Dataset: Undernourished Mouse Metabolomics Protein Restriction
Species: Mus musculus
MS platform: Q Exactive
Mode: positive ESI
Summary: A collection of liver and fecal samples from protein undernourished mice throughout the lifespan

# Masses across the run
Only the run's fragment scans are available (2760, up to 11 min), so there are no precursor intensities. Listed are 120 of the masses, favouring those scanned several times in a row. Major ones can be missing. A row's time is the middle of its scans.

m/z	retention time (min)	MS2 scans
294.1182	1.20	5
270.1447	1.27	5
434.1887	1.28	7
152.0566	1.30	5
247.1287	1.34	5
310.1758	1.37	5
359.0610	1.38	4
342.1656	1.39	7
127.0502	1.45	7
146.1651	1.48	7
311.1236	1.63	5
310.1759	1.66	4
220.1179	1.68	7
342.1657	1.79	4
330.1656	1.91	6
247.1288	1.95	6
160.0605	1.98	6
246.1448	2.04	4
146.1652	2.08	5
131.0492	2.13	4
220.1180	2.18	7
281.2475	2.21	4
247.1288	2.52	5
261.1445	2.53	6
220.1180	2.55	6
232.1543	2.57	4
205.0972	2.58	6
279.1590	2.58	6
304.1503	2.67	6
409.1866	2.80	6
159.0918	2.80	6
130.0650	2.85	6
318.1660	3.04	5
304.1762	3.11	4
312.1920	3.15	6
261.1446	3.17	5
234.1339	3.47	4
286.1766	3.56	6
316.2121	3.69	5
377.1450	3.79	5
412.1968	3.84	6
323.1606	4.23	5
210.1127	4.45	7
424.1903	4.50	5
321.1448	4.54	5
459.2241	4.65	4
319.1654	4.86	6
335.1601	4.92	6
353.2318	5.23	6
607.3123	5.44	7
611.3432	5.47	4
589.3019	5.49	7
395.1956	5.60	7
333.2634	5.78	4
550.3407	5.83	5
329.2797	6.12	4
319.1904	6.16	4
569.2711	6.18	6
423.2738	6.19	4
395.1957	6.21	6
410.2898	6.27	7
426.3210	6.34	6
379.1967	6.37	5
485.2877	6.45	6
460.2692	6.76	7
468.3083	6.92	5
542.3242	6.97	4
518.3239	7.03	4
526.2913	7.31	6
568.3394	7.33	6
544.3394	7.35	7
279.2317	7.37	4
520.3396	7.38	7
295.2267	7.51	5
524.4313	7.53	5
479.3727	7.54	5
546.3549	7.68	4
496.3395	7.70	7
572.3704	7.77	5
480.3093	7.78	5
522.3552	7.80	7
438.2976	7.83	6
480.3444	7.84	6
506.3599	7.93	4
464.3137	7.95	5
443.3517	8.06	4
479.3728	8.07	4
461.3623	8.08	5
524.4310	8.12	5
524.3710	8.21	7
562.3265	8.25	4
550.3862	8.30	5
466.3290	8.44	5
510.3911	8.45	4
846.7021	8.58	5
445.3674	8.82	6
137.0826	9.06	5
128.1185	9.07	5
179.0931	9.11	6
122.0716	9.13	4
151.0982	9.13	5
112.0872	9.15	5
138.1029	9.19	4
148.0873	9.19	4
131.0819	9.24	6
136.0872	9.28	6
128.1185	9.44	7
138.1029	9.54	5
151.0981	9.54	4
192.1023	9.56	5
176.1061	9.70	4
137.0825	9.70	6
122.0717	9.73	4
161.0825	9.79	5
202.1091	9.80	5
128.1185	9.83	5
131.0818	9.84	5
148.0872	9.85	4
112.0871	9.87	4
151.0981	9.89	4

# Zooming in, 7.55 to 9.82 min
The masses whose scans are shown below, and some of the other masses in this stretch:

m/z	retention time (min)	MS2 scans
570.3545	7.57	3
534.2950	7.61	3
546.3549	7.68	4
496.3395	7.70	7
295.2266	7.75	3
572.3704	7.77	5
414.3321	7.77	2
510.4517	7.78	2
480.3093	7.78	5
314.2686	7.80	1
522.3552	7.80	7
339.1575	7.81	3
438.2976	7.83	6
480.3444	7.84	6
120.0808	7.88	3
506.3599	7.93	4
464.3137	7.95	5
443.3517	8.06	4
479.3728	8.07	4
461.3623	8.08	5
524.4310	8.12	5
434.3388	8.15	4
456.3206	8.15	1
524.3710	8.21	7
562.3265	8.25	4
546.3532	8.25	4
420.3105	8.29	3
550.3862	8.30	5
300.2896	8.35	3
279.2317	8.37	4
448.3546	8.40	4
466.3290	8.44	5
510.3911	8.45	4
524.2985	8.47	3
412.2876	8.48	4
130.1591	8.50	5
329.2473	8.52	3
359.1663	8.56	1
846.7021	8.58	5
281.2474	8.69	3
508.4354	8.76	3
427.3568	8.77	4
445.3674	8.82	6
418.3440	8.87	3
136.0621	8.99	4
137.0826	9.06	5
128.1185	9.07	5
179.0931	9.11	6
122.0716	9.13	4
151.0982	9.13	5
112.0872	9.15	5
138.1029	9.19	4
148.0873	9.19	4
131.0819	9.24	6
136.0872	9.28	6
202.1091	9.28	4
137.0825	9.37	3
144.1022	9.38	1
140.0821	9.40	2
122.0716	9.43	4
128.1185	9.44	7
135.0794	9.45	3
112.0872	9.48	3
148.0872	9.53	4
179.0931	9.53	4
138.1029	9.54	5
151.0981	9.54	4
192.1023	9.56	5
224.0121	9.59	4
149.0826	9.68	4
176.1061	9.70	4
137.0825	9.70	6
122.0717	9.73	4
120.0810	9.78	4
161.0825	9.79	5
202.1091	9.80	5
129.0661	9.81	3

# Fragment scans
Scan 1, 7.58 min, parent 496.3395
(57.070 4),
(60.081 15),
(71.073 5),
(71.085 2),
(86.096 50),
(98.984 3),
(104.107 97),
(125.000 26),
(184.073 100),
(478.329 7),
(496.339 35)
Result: Fragments are those of a lysophosphatidylcholine. Mass fits LPC 16:0, C24H50NO7P, as [M+H]+.
Annotated peaks:
- 496.339 precursor
- 478.329 C24H49NO6P+ (loss of H2O)
- 184.073 C5H15NO4P+
- 125.000 C2H6O4P+
- 104.107 C5H14NO+
- 86.096 C5H12N+
- 60.081 C3H10N+

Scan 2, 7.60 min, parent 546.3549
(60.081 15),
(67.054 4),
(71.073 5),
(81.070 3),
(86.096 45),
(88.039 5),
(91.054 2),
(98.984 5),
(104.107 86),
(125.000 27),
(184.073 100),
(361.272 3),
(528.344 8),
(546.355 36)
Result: Lipid: LPC 20:3 (C28H52NO7P, [M+H]+).
Annotated peaks:
- 546.355 precursor
- 528.344 C28H51NO6P+ (loss of H2O)
- 184.073 C5H15NO4P+
- 125.000 C2H6O4P+
- 104.107 C5H14NO+
- 98.984 H4O4P+
- 88.039 C3H6NO2+
- 86.096 C5H12N+
- 60.081 C3H10N+

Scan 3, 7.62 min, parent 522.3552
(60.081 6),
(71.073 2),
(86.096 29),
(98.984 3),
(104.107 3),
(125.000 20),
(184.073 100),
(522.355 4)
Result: Lipid: LPC 18:1 (C26H52NO7P, [M+H]+).
Annotated peaks:
- 522.355 precursor
- 184.073 C5H15NO4P+
- 125.000 C2H6O4P+
- 86.096 C5H12N+
- 60.081 C3H10N+

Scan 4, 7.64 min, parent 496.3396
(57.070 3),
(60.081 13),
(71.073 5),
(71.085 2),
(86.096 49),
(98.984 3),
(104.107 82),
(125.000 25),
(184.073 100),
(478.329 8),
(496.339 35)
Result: [M+H]+ of LPC 16:0, C24H50NO7P (rule-based lipid annotation).
Annotated peaks:
- 496.339 precursor
- 478.329 C24H49NO6P+ (loss of H2O)
- 184.073 C5H15NO4P+
- 125.000 C2H6O4P+
- 104.107 C5H14NO+
- 86.096 C5H12N+
- 60.081 C3H10N+

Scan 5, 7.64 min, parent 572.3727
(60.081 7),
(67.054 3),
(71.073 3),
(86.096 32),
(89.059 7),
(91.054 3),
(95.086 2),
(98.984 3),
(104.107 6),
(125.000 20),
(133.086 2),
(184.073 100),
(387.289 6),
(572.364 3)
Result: [M+H]+ of LPC 22:4, C30H54NO7P (rule-based lipid annotation).
Annotated peaks:
- 572.364 precursor
- 387.289 C25H39O3+
- 184.073 C5H15NO4P+
- 125.000 C2H6O4P+
- 104.107 C5H14NO+
- 86.096 C5H12N+
- 60.081 C3H10N+

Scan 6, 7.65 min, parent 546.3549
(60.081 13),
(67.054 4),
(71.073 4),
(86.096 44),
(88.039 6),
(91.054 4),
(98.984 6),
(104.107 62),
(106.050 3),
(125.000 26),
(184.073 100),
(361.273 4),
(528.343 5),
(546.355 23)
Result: [M+H]+ of LPC 20:3, C28H52NO7P (rule-based lipid annotation). Double-bond position and branching are not determined.
Annotated peaks:
- 546.355 precursor
- 528.343 C28H51NO6P+ (loss of H2O)
- 184.073 C5H15NO4P+
- 125.000 C2H6O4P+
- 104.107 C5H14NO+
- 98.984 H4O4P+
- 88.039 C3H6NO2+
- 86.096 C5H12N+
- 60.081 C3H10N+

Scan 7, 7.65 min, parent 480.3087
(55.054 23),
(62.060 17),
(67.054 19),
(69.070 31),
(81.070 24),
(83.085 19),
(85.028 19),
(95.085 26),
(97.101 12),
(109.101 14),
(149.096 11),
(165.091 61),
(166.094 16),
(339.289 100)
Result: Fragments are those of a lysophosphatidylethanolamine. Mass fits LPE 18:1, C23H46NO7P, as [M+H]+.
Annotated peaks:
- 339.289 C21H39O3+
- 165.091 C10H13O2+
- 149.096 C10H13O+
- 109.101 C8H13+
- 97.101 C7H13+
- 95.085 C7H11+
- 85.028 C4H5O2+
- 83.085 C6H11+
- 81.070 C6H9+
- 69.070 C5H9+
- 67.054 C5H7+
- 62.060 C2H8NO+
- 55.054 C4H7+

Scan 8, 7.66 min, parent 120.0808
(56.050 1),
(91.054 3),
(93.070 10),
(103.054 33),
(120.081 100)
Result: Ion formula C8H10N+; adduct and structure open.
Annotated peaks:
- 120.081 precursor
- 103.054 C8H7+ (loss of NH3)
- 93.070 C7H9+ (loss of HCN)
- 91.054 C7H7+ (loss of CH3N)

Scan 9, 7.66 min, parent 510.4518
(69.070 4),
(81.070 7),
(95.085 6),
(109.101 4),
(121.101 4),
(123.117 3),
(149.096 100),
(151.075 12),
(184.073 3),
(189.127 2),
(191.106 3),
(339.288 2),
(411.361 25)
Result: Precursor ion composition C31H60NO4+; no structure assigned.
Annotated peaks:
- 411.361 C29H47O+
- 151.075 C9H11O2+
- 149.096 C10H13O+
- 109.101 C8H13+
- 95.085 C7H11+
- 81.070 C6H9+
- 69.070 C5H9+

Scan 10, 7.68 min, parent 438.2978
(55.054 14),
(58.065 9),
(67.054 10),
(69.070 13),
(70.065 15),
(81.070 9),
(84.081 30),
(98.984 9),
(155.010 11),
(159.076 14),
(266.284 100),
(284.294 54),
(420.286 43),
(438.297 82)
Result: C21H44NO6P, [M+H]+: LPE O-16:1 or an isomer (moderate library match). Belongs to ether lysophosphatidylethanolamine.
Annotated peaks:
- 438.297 precursor
- 420.286 C21H43NO5P+ (loss of H2O)
- 284.294 C18H38NO+
- 266.284 C18H36N+
- 155.010 C3H8O5P+
- 98.984 H4O4P+
- 84.081 C5H10N+
- 81.070 C6H9+

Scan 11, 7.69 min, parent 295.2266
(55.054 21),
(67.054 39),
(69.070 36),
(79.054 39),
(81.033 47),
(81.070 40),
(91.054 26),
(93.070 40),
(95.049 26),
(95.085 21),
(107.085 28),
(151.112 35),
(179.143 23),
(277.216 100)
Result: Ion formula C18H31O3+; adduct and structure open.
Annotated peaks:
- 277.216 C18H29O2+ (loss of H2O)
- 179.143 C12H19O+
- 151.112 C10H15O+
- 107.085 C8H11+
- 95.085 C7H11+
- 95.049 C6H7O+
- 93.070 C7H9+
- 91.054 C7H7+
- 81.070 C6H9+
- 81.033 C5H5O+
- 79.054 C6H7+
- 69.070 C5H9+
- 67.054 C5H7+
- 55.054 C4H7+

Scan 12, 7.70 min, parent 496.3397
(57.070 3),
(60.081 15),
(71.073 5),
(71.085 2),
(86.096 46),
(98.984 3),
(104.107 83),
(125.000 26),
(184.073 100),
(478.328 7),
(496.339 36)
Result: Lipid: LPC 16:0 (C24H50NO7P, [M+H]+). The spectrum gives chain length, not branching or attachment site.
Annotated peaks:
- 496.339 precursor
- 478.328 C24H49NO6P+ (loss of H2O)
- 184.073 C5H15NO4P+
- 125.000 C2H6O4P+
- 104.107 C5H14NO+
- 86.096 C5H12N+
- 60.081 C3H10N+

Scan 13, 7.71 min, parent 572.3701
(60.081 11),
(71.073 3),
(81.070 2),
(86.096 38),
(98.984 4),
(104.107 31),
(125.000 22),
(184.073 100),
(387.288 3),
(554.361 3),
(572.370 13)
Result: Fragments are those of a lysophosphatidylcholine. Mass fits LPC 22:4, C30H54NO7P, as [M+H]+. Double-bond position and branching are not determined.
Annotated peaks:
- 572.370 precursor
- 184.073 C5H15NO4P+
- 125.000 C2H6O4P+
- 104.107 C5H14NO+
- 86.096 C5H12N+
- 60.081 C3H10N+

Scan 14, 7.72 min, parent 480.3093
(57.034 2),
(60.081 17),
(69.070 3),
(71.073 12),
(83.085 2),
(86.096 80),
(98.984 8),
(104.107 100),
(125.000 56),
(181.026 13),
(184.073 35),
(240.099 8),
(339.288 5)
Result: LPC 15:1, C23H46NO7P, [M+H]+; lysophosphatidylcholine by its class-specific fragments.
Annotated peaks:
- 339.288 C21H39O3+
- 240.099 C8H19NO5P+
- 184.073 C5H15NO4P+
- 181.026 C5H10O5P+
- 125.000 C2H6O4P+
- 104.107 C5H14NO+
- 98.984 H4O4P+
- 86.096 C5H12N+
- 60.081 C3H10N+

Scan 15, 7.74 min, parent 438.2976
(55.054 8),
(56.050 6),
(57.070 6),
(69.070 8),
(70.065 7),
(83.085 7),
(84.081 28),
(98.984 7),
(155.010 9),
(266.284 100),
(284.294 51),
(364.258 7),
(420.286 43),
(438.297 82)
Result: Tentative: LPE O-16:1 (C21H44NO6P, [M+H]+). Double-bond position and branching are not determined.
Annotated peaks:
- 438.297 precursor
- 420.286 C21H43NO5P+ (loss of H2O)
- 284.294 C18H38NO+
- 266.284 C18H36N+
- 155.010 C3H8O5P+
- 98.984 H4O4P+
- 84.081 C5H10N+
- 83.085 C6H11+

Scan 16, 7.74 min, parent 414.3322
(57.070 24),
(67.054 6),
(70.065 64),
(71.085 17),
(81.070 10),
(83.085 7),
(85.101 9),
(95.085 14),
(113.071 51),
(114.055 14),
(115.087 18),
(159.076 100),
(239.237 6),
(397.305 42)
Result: C22H43N3O4, seen as [M+H]+. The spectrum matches Citrulline-C16:0, CCCCCCCCCCCCCCCC(=O)NC(CCCNC(N)=O)C(=O)O (MSI level 2). The spectrum does not place double bonds or branches.
Annotated peaks:
- 397.305 C22H41N2O4+ (loss of NH3)
- 159.076 C6H11N2O3+
- 115.087 C5H11N2O+
- 114.055 C5H8NO2+
- 113.071 C5H9N2O+
- 95.085 C7H11+
- 85.101 C6H13+
- 83.085 C6H11+
- 81.070 C6H9+
- 71.085 C5H11+
- 70.065 C4H8N+
- 67.054 C5H7+
- 57.070 C4H9+

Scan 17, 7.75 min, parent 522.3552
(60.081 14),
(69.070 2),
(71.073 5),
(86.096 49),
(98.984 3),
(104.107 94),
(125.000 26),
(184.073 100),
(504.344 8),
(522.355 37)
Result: [M+H]+ of LPC 18:1, C26H52NO7P (rule-based lipid annotation).
Annotated peaks:
- 522.355 precursor
- 504.344 C26H51NO6P+ (loss of H2O)
- 184.073 C5H15NO4P+
- 125.000 C2H6O4P+
- 104.107 C5H14NO+
- 86.096 C5H12N+
- 60.081 C3H10N+

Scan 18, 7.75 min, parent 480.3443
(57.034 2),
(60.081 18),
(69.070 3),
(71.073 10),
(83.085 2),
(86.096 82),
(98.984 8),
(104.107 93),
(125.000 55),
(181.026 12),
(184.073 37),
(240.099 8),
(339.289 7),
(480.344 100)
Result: Ion formula C24H51NO6P+; adduct and structure open. Likely class: Glycerophospholipids.
Annotated peaks:
- 480.344 precursor
- 339.289 C21H39O3+
- 240.099 C8H19NO5P+
- 184.073 C5H15NO4P+
- 181.026 C5H10O5P+
- 125.000 C2H6O4P+
- 104.107 C5H14NO+
- 98.984 H4O4P+
- 86.096 C5H12N+
- 60.081 C3H10N+

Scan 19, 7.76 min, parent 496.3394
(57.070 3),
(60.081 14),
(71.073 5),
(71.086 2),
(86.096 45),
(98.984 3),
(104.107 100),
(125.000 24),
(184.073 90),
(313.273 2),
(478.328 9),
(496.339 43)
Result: Lipid: LPC 16:0 (C24H50NO7P, [M+H]+).
Annotated peaks:
- 496.339 precursor
- 478.328 C24H49NO6P+ (loss of H2O)
- 184.073 C5H15NO4P+
- 125.000 C2H6O4P+
- 104.107 C5H14NO+
- 86.096 C5H12N+
- 60.081 C3H10N+

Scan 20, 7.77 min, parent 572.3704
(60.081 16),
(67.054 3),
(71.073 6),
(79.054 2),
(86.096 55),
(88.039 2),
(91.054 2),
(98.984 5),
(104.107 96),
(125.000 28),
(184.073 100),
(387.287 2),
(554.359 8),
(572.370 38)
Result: Fragments are those of a lysophosphatidylcholine. Mass fits LPC 22:4, C30H54NO7P, as [M+H]+.
Annotated peaks:
- 572.370 precursor
- 554.359 C30H53NO6P+ (loss of H2O)
- 184.073 C5H15NO4P+
- 125.000 C2H6O4P+
- 104.107 C5H14NO+
- 98.984 H4O4P+
- 86.096 C5H12N+
- 60.081 C3H10N+

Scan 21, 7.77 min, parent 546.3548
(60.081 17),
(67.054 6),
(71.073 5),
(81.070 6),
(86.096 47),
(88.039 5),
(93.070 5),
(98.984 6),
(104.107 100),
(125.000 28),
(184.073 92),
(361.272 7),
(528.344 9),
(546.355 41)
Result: [M+H]+ of LPC 20:3, C28H52NO7P (rule-based lipid annotation). The chain is known only by its carbons and double bonds.
Annotated peaks:
- 546.355 precursor
- 528.344 C28H51NO6P+ (loss of H2O)
- 184.073 C5H15NO4P+
- 125.000 C2H6O4P+
- 104.107 C5H14NO+
- 98.984 H4O4P+
- 93.070 C7H9+
- 88.039 C3H6NO2+
- 86.096 C5H12N+
- 81.070 C6H9+
- 67.054 C5H7+
- 60.081 C3H10N+

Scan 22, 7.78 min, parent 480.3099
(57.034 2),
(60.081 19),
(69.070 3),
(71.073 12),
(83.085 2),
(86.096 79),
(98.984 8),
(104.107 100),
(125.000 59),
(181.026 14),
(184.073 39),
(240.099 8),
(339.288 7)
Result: Ion formula C23H47NO7P+; adduct and structure open. Likely class: Glycerophospholipids.
Annotated peaks:
- 339.288 C21H39O3+
- 240.099 C8H19NO5P+
- 184.073 C5H15NO4P+
- 181.026 C5H10O5P+
- 125.000 C2H6O4P+
- 104.107 C5H14NO+
- 98.984 H4O4P+
- 86.096 C5H12N+
- 60.081 C3H10N+

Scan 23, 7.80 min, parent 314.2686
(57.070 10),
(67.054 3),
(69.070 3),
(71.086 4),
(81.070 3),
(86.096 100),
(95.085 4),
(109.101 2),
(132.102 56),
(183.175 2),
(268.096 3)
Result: C18H36NO3+; most likely C18H35NO3 as [M+H]+. No structure assigned. Likely class: Carboxylic acids and derivatives.
Annotated peaks:
- 132.102 C6H14NO2+
- 95.085 C7H11+
- 86.096 C5H12N+
- 71.086 C5H11+
- 57.070 C4H9+

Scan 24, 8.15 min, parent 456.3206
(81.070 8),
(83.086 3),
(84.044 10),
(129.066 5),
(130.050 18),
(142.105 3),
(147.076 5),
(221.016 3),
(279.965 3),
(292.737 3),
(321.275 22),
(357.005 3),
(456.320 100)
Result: Ion formula probably C27H42N3O3+. A better scan would help confirm this.
Annotated peaks:
- 456.320 precursor
- 147.076 C5H11N2O3+
- 130.050 C5H8NO3+
- 129.066 C5H9N2O2+
- 84.044 C4H6NO+
- 83.086 C6H11+
- 81.070 C6H9+

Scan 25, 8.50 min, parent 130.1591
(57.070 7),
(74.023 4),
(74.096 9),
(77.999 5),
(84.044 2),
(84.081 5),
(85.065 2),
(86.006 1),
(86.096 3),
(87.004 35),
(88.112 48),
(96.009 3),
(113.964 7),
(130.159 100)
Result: Ion formula C8H20N+; adduct and structure open. Likely class: Organonitrogen compounds.
Annotated peaks:
- 130.159 precursor
- 88.112 C5H14N+ (loss of C3H6)
- 86.096 C5H12N+ (loss of C3H8)
- 74.096 C4H12N+ (loss of C4H8)
- 57.070 C4H9+ (loss of C4H11N)

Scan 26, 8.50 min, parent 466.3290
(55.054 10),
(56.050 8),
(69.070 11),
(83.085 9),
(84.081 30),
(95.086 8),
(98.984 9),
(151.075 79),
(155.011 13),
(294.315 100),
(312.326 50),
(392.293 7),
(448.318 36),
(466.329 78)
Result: C23H49NO6P+; most likely C23H48NO6P as [M+H]+. No structure assigned. Likely class: Glycerophospholipids.
Annotated peaks:
- 466.329 precursor
- 448.318 C23H47NO5P+ (loss of H2O)
- 392.293 C20H43NO4P+ (loss of C3H6O2)
- 312.326 C20H42NO+
- 294.315 C20H40N+
- 155.011 C3H8O5P+
- 151.075 C9H11O2+
- 98.984 H4O4P+
- 95.086 C7H11+
- 84.081 C5H10N+
- 83.085 C6H11+
- 69.070 C5H9+
- 56.050 C3H6N+
- 55.054 C4H7+

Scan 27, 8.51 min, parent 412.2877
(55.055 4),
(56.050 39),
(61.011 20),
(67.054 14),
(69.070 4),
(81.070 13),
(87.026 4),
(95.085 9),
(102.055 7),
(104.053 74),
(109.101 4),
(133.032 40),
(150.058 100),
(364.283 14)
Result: C23H41NO3S, seen as [M+H]+: FA 18:2 amide of methionine. (N-acyl amide).
Annotated peaks:
- 364.283 C22H38NO3+ (loss of CH4S)
- 150.058 C5H12NO2S+
- 133.032 C5H9O2S+
- 109.101 C8H13+
- 104.053 C4H10NS+
- 102.055 C4H8NO2+
- 95.085 C7H11+
- 87.026 C4H7S+
- 81.070 C6H9+
- 69.070 C5H9+
- 67.054 C5H7+
- 61.011 C2H5S+
- 56.050 C3H6N+
- 55.055 C4H7+

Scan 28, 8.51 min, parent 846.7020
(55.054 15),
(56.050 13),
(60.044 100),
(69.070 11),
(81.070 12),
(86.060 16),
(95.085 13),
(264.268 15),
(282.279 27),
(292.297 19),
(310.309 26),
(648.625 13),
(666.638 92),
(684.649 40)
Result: C48H96NO10+; most likely C48H95NO10 as [M+H]+. No structure assigned. Likely class: Sphingolipids.
Annotated peaks:
- 684.649 C42H86NO5+
- 666.638 C42H84NO4+
- 282.279 C18H36NO+
- 264.268 C18H34N+
- 95.085 C7H11+
- 86.060 C4H8NO+
- 81.070 C6H9+
- 69.070 C5H9+
- 60.044 C2H6NO+
- 56.050 C3H6N+
- 55.054 C4H7+

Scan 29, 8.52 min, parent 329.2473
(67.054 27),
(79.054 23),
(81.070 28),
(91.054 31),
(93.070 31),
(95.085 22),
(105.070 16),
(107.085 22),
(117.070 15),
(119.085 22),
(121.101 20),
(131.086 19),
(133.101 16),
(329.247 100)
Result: Ion formula C22H33O2+; adduct and structure open. Likely class: Fatty Acyls.
Annotated peaks:
- 329.247 precursor
- 133.101 C10H13+
- 131.086 C10H11+
- 121.101 C9H13+
- 119.085 C9H11+
- 117.070 C9H9+
- 107.085 C8H11+
- 105.070 C8H9+
- 95.085 C7H11+
- 93.070 C7H9+
- 91.054 C7H7+
- 81.070 C6H9+
- 79.054 C6H7+
- 67.054 C5H7+

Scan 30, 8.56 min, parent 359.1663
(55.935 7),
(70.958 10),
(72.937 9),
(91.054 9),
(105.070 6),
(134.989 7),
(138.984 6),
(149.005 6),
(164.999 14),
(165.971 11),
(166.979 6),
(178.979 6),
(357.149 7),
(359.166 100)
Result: Fragments with one fitting formula: 105.070 C8H9+, 91.054 C7H7+.

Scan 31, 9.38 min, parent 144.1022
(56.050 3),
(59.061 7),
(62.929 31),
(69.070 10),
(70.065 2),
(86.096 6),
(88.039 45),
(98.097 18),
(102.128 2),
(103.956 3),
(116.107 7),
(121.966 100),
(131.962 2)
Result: Ion formula probably C7H14NO2+. Much of the strong signal is not assigned to this ion.

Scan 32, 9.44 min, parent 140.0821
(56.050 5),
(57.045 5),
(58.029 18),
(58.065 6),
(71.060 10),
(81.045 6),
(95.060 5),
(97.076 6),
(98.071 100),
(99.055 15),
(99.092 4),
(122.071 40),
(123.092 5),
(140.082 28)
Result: C6H10N3O+; most likely C6H9N3O as [M+H]+. No structure assigned.
Annotated peaks:
- 140.082 precursor
- 122.071 C6H8N3+ (loss of H2O)
- 99.055 C4H7N2O+ (loss of C2H3N)
- 98.071 C4H8N3+ (loss of C2H2O)
- 97.076 C5H9N2+ (loss of HNCO)
- 95.060 C5H7N2+ (loss of CH3NO)
- 81.045 C4H5N2+ (loss of C2H5NO)
- 71.060 C3H7N2+ (loss of C3H3NO)
- 58.065 C3H8N+ (loss of C3H2N2O)
- 58.029 C2H4NO+ (loss of C4H6N2)
- 57.045 C2H5N2+ (loss of C4H5NO)
- 56.050 C3H6N+ (loss of C3H4N2O)

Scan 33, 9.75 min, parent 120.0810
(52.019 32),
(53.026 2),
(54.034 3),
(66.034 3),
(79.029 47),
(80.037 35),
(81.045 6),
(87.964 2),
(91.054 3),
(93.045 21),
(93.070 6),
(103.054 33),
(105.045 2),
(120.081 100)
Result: Ion formula C8H10N+; adduct and structure open. May be an in-source fragment.

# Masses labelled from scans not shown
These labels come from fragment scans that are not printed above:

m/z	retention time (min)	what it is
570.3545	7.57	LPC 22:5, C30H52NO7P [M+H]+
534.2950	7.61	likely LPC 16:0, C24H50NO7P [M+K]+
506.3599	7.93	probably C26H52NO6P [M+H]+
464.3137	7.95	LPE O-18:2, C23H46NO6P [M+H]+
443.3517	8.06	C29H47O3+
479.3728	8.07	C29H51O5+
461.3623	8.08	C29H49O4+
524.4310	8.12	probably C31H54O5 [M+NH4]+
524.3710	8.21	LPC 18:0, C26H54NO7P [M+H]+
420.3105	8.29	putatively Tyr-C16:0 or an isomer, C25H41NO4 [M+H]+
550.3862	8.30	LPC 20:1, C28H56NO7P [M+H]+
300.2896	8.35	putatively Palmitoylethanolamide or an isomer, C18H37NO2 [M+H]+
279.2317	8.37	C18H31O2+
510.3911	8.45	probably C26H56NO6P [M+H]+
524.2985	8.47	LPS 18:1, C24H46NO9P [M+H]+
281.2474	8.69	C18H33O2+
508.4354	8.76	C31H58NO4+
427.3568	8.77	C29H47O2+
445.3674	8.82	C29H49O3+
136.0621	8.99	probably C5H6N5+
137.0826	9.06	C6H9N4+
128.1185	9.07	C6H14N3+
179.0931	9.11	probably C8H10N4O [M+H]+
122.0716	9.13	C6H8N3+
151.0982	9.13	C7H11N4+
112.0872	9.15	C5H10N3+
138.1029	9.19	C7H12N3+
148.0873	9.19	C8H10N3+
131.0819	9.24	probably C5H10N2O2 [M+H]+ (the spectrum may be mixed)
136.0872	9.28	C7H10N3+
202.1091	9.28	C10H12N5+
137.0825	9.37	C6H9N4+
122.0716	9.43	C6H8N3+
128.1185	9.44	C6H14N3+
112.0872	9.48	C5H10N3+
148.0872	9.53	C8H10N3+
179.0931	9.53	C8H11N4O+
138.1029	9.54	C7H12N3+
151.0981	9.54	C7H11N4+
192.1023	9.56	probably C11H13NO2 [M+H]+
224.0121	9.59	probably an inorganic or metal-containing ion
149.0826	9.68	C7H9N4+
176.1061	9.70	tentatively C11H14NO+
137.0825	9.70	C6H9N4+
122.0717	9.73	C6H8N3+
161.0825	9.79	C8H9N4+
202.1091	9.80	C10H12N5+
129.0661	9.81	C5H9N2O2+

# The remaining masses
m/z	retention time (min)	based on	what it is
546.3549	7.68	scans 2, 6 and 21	LPC 20:3, C28H52NO7P [M+H]+
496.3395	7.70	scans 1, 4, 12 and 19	LPC 16:0, C24H50NO7P [M+H]+
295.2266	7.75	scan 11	C18H31O3+
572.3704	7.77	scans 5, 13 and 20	LPC 22:4, C30H54NO7P [M+H]+
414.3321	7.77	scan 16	putatively Citrulline-C16:0 or an isomer, C22H43N3O4 [M+H]+
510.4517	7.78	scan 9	C31H60NO4+
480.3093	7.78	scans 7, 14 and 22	LPE 18:1, C23H46NO7P [M+H]+
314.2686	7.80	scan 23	probably C18H35NO3 [M+H]+
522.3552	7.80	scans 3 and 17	LPC 18:1, C26H52NO7P [M+H]+
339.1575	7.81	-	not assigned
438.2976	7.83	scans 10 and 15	tentatively LPE O-16:1 or an isomer, C21H44NO6P [M+H]+
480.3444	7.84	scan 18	C24H51NO6P+
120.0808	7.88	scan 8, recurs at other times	C8H10N+ (perhaps background, or a peak's tail)
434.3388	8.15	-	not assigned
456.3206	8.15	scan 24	tentatively C27H42N3O3+
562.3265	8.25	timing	probably [M+K]+ of the molecule that gives 524.3710 (LPC 18:0)
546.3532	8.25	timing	probably [M+Na]+ of the molecule that gives 524.3710 (LPC 18:0)
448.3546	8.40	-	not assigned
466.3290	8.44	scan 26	probably C23H48NO6P [M+H]+
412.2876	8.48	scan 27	putatively FA 18:2 amide of methionine, C23H41NO3S [M+H]+
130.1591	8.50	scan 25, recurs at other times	C8H20N+ (perhaps background, or a peak's tail)
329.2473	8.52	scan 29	C22H33O2+
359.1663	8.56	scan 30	not assigned
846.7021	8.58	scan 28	probably C48H95NO10 [M+H]+
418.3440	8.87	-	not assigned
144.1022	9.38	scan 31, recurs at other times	tentatively C7H14NO2+ (the spectrum may be mixed) (perhaps background, or a peak's tail)
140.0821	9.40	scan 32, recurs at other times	probably C6H9N3O [M+H]+ (perhaps background, or a peak's tail)
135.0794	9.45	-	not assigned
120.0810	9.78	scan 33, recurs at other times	probably C8H10N+ (perhaps background, or a peak's tail)

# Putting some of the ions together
- At 8.21 min, 3 masses probably come from one molecule, LPC 18:0 (C26H54NO7P): 524.3710 [M+H]+, 546.3532 [M+Na]+ and 562.3265 [M+K]+.